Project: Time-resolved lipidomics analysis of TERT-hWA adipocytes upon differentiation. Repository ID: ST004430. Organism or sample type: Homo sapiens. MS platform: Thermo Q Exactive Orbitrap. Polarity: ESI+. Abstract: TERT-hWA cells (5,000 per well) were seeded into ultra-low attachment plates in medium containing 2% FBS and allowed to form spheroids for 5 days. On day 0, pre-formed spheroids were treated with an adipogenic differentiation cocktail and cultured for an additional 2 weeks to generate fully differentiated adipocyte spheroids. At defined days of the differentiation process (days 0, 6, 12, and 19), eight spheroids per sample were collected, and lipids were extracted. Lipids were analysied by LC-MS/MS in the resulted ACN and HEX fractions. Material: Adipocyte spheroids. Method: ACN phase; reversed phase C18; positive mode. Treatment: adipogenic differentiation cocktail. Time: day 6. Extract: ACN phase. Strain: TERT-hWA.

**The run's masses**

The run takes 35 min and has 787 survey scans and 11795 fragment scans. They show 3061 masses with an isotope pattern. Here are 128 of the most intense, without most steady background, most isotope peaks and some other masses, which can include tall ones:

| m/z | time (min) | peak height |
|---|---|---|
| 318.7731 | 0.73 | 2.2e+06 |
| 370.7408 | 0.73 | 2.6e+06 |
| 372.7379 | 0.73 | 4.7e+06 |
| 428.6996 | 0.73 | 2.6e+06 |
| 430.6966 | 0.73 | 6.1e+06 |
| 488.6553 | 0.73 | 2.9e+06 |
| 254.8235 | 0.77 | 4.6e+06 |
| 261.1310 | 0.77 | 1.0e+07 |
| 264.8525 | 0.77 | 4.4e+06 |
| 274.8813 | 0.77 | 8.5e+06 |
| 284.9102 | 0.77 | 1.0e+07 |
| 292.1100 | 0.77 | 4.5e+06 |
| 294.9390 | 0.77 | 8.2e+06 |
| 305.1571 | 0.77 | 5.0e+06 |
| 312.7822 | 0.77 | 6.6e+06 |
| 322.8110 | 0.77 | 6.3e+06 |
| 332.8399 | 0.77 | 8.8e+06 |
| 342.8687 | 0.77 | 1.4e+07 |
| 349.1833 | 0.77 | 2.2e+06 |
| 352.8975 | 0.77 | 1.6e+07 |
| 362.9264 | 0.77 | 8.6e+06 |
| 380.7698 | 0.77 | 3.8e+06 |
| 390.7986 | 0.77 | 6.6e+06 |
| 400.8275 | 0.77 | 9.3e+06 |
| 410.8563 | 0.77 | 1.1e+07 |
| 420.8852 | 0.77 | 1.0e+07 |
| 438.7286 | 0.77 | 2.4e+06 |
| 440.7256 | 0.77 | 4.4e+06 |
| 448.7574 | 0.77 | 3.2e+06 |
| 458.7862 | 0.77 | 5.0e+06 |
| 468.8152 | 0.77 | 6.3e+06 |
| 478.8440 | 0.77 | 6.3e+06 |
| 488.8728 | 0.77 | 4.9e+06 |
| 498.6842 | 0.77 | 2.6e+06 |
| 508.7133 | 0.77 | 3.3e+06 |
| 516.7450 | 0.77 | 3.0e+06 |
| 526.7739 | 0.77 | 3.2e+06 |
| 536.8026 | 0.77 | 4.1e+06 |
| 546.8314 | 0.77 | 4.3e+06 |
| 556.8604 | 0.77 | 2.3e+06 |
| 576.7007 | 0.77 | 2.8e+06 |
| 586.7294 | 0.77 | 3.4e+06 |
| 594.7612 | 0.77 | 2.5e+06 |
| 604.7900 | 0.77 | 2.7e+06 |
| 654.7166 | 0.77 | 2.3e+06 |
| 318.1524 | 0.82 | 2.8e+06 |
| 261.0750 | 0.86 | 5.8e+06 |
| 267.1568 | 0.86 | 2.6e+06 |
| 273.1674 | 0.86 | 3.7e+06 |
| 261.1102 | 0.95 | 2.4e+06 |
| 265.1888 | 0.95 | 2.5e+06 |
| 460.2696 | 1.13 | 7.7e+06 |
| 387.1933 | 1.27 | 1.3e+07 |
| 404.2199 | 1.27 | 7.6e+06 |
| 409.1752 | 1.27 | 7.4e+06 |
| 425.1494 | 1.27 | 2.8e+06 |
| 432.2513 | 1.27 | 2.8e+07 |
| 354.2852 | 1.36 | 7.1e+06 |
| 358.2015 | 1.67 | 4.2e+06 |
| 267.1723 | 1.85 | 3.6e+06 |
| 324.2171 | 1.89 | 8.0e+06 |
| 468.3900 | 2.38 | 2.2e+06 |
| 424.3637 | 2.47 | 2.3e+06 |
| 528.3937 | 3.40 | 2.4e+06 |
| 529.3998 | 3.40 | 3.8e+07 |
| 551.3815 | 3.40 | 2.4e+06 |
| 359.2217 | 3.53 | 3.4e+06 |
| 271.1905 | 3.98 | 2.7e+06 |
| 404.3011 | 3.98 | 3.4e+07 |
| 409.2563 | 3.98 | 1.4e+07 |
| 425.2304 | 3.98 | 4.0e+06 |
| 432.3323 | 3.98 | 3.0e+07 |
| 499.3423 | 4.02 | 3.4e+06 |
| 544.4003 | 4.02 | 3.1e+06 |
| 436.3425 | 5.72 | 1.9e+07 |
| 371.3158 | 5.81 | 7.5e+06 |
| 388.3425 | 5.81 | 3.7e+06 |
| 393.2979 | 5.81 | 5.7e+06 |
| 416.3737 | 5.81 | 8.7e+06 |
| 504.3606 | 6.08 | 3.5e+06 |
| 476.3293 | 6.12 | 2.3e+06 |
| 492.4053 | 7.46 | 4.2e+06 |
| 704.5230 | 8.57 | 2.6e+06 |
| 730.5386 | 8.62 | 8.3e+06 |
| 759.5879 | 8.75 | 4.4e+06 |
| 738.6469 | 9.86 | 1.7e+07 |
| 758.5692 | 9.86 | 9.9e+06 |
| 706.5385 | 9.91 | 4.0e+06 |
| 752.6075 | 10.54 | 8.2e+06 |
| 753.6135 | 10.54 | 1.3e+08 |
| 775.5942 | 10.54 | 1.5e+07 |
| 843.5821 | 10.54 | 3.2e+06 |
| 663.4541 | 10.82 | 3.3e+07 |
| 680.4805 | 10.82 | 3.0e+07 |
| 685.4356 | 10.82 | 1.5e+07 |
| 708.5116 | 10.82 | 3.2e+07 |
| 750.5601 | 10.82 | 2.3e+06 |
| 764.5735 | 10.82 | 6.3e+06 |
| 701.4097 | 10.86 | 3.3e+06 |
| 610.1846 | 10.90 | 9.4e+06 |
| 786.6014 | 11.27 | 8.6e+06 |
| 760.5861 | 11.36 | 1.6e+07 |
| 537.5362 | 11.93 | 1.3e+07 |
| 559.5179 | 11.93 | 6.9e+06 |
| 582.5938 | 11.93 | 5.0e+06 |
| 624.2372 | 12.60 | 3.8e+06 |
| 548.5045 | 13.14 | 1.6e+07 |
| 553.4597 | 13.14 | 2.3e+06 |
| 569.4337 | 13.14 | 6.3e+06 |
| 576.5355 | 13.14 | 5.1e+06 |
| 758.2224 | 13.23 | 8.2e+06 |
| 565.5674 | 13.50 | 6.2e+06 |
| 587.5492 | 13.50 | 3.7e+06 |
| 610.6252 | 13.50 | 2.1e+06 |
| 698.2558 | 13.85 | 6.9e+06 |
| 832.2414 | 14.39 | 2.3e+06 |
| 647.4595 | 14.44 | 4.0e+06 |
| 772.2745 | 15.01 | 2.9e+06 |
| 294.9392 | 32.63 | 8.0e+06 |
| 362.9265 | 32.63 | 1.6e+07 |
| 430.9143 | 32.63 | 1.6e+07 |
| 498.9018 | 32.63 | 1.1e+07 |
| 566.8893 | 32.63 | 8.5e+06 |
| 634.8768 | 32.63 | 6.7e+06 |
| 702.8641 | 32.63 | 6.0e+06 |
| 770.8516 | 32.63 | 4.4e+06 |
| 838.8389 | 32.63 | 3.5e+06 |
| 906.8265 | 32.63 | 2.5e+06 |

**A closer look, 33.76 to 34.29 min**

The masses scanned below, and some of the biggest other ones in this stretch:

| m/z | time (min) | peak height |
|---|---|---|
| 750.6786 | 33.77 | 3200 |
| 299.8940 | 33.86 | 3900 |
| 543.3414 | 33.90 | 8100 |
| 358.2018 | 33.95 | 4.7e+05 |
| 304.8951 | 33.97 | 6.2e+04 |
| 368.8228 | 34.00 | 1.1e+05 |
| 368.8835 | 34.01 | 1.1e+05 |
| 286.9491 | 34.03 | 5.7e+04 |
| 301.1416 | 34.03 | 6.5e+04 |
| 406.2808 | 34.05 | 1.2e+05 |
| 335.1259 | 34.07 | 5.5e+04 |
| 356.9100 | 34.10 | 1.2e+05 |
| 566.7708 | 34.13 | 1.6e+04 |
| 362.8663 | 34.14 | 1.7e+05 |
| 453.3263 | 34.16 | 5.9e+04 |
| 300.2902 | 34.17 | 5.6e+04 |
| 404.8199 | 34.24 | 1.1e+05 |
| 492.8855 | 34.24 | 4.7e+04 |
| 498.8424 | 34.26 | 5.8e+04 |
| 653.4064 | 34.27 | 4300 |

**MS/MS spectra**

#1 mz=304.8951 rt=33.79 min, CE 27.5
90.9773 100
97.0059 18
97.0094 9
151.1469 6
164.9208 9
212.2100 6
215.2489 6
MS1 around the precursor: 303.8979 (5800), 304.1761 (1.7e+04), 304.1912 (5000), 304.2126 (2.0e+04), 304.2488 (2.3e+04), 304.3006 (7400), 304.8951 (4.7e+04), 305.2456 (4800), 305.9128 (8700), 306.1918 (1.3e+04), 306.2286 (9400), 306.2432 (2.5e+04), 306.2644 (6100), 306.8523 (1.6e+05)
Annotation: Likely inorganic or metal-containing ion. This scan alone may not settle the call. Confidence 0.78.

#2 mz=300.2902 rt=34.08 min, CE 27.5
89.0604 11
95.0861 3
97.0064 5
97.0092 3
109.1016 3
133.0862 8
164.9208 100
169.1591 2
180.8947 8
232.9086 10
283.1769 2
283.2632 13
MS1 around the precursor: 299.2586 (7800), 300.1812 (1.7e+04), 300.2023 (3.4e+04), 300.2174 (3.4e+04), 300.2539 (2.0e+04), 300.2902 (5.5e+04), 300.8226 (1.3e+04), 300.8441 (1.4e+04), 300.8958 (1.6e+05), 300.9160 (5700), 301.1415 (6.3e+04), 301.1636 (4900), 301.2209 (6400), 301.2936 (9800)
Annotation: Ion formula probably C18H38NO2+. Some main peaks are unassigned, so the spectrum may be mixed. The spectrum may be mixed.

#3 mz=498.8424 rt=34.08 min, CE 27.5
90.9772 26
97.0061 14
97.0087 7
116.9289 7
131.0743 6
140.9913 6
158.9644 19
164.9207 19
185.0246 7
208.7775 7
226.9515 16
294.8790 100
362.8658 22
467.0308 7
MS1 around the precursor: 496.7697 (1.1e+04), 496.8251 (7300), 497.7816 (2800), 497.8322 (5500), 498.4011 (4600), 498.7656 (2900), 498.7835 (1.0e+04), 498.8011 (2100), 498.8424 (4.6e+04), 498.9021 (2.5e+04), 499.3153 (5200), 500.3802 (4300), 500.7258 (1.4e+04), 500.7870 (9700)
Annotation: Likely inorganic or metal-containing ion. Confidence 0.80. The spectrum may be mixed.

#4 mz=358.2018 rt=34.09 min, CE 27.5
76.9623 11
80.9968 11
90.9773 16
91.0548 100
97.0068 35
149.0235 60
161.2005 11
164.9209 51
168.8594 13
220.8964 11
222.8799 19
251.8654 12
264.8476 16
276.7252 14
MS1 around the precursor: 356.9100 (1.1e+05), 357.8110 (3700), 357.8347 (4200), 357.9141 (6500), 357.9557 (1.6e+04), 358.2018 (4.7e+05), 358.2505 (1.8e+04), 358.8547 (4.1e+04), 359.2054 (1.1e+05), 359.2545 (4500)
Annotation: Ion formula probably C21H28NO4+. Some main peaks are unassigned, so the spectrum may be mixed.

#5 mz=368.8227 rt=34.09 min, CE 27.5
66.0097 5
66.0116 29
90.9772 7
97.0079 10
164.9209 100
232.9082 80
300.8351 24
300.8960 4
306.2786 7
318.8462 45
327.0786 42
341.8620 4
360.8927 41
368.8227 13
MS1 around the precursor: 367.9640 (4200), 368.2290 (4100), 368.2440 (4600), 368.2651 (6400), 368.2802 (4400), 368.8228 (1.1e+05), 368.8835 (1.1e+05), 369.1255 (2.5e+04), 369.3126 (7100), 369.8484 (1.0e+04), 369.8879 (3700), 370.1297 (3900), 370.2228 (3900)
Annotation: Likely inorganic or metal-containing ion. Confidence 0.80. The spectrum may be mixed.

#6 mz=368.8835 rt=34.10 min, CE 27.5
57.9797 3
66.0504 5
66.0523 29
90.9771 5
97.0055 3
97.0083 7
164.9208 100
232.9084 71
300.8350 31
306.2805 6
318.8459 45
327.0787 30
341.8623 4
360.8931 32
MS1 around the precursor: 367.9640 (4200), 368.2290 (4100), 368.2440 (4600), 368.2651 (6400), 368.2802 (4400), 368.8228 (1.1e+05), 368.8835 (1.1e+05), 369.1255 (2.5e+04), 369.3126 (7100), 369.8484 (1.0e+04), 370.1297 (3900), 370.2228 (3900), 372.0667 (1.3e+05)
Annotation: Likely inorganic or metal-containing ion. Confidence 0.80. The spectrum may be mixed.

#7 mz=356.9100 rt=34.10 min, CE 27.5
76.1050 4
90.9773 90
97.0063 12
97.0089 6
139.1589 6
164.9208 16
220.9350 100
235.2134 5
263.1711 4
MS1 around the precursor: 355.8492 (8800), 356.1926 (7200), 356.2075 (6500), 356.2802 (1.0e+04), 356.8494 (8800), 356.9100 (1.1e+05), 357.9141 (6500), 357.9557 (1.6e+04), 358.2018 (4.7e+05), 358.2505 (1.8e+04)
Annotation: Likely inorganic or metal-containing ion. This scan alone may not settle the call. Confidence 0.78.

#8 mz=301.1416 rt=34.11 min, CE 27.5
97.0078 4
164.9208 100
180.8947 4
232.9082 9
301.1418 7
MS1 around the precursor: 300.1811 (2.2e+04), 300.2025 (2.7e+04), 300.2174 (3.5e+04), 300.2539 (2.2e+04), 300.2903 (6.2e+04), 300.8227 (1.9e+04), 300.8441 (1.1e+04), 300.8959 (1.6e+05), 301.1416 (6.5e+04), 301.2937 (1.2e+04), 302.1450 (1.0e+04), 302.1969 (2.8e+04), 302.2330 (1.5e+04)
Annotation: Ion formula C16H22NaO4+; adduct and structure open. Another ion of the same compound would help confirm this. Some main peaks are unassigned, so the spectrum may be mixed. The spectrum may be mixed.

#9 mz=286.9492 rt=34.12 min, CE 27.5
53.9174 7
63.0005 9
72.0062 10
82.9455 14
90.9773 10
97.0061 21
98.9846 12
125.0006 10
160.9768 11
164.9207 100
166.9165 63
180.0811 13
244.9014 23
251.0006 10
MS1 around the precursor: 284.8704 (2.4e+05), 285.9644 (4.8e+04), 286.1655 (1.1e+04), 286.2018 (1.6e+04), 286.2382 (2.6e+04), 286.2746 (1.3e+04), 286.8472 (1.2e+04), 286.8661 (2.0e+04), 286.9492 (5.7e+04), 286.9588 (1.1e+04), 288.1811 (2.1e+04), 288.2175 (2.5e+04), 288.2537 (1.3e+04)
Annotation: Likely inorganic or metal-containing ion. Confidence 0.80. The spectrum may be mixed.

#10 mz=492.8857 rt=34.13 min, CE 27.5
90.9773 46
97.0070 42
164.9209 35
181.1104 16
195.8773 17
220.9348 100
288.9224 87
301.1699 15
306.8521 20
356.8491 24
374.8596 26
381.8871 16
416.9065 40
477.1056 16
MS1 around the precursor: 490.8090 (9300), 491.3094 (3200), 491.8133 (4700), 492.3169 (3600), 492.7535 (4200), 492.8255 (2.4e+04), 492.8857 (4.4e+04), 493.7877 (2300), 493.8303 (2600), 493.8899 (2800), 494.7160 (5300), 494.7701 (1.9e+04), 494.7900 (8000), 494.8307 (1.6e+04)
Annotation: Likely inorganic or metal-containing ion. Confidence 0.80.

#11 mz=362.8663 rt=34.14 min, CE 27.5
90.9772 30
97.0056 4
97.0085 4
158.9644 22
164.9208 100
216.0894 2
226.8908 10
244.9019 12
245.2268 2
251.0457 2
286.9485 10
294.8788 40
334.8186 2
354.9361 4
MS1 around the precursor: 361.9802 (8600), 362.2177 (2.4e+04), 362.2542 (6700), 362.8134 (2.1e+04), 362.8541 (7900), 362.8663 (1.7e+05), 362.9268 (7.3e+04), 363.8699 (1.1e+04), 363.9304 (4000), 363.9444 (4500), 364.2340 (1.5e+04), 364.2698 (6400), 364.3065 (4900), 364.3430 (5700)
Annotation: Likely inorganic or metal-containing ion. Confidence 0.80.

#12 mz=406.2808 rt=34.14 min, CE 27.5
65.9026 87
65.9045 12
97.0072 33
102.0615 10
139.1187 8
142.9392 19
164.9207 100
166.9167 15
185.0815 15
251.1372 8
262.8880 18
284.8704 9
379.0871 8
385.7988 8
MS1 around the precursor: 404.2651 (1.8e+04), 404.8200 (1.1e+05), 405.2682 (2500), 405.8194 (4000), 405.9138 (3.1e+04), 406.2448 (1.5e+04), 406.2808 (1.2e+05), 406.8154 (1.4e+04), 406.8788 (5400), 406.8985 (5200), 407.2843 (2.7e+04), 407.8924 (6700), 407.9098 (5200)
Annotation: Ion formula probably C20H40NO7+. This spectrum alone may not be enough to confirm it. Some main peaks are unassigned, so the spectrum may be mixed.

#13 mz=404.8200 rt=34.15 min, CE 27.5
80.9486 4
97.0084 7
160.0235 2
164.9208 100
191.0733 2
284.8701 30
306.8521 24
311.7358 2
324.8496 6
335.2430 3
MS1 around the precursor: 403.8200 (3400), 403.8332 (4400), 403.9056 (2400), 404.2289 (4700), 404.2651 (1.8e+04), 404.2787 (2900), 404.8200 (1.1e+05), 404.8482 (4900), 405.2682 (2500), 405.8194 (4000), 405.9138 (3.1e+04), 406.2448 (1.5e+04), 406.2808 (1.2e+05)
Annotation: Likely inorganic or metal-containing ion. Confidence 0.80.

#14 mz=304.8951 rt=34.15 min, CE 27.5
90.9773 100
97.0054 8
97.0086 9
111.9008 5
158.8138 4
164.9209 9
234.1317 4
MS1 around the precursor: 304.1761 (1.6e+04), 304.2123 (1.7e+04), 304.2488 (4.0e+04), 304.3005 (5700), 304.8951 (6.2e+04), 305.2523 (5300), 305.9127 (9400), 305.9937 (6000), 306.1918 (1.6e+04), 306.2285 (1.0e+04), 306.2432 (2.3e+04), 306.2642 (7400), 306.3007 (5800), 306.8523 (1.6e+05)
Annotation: Likely inorganic or metal-containing ion. This scan alone may not settle the call. Confidence 0.78.

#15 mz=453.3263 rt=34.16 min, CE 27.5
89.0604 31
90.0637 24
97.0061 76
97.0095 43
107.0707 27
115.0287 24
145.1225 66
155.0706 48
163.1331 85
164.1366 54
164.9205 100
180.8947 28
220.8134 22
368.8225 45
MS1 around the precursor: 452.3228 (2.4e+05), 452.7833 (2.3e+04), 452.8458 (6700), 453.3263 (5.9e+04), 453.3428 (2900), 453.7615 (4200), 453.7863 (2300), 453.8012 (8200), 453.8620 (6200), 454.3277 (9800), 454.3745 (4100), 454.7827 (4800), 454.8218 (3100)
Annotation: Ion formula C22H46NO8+; adduct and structure open. The selected precursor is its M+1 isotope peak.

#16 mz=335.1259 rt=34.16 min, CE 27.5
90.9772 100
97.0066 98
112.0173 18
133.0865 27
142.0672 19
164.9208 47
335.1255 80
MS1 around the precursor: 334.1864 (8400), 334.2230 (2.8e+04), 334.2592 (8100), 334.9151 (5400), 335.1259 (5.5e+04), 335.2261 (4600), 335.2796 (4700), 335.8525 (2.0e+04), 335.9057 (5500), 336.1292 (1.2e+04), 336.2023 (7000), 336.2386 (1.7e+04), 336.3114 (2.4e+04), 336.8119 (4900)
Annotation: Ion formula C19H20NaO4+; adduct and structure open. Another ion of the same compound would help confirm this. Some main peaks are unassigned, so the spectrum may be mixed.

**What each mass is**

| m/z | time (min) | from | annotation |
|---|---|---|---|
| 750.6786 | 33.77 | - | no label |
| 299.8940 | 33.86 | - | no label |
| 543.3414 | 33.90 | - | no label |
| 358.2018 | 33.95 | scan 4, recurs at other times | tentatively C21H28NO4+ (the spectrum may be mixed) (perhaps background, or a peak's tail) |
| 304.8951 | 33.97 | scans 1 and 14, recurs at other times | probably an inorganic or metal-containing ion (perhaps background, or a peak's tail) |
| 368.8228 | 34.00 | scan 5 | probably an inorganic or metal-containing ion |
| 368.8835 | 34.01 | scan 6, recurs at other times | probably an inorganic or metal-containing ion (perhaps background, or a peak's tail) |
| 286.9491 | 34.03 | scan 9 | probably an inorganic or metal-containing ion |
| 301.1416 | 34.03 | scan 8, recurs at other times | probably C16H22NaO4+ (the spectrum may be mixed) (perhaps background, or a peak's tail) |
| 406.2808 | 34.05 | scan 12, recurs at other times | tentatively C20H40NO7+ (the spectrum may be mixed) (perhaps background, or a peak's tail) |
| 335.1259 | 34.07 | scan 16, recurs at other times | probably C19H20NaO4+ (the spectrum may be mixed) (perhaps background, or a peak's tail) |
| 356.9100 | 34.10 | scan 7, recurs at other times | probably an inorganic or metal-containing ion (perhaps background, or a peak's tail) |
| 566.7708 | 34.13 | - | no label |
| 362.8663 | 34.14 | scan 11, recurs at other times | probably an inorganic or metal-containing ion (perhaps background, or a peak's tail) |
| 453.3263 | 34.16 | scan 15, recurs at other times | perhaps an isotope peak of C22H46NO8+ (perhaps background, or a peak's tail) |
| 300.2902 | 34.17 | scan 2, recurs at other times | tentatively C18H38NO2+ (the spectrum may be mixed) (perhaps background, or a peak's tail) |
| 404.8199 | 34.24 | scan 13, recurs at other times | probably an inorganic or metal-containing ion (perhaps background, or a peak's tail) |
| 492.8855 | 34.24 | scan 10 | probably an inorganic or metal-containing ion |
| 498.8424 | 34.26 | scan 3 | probably an inorganic or metal-containing ion |
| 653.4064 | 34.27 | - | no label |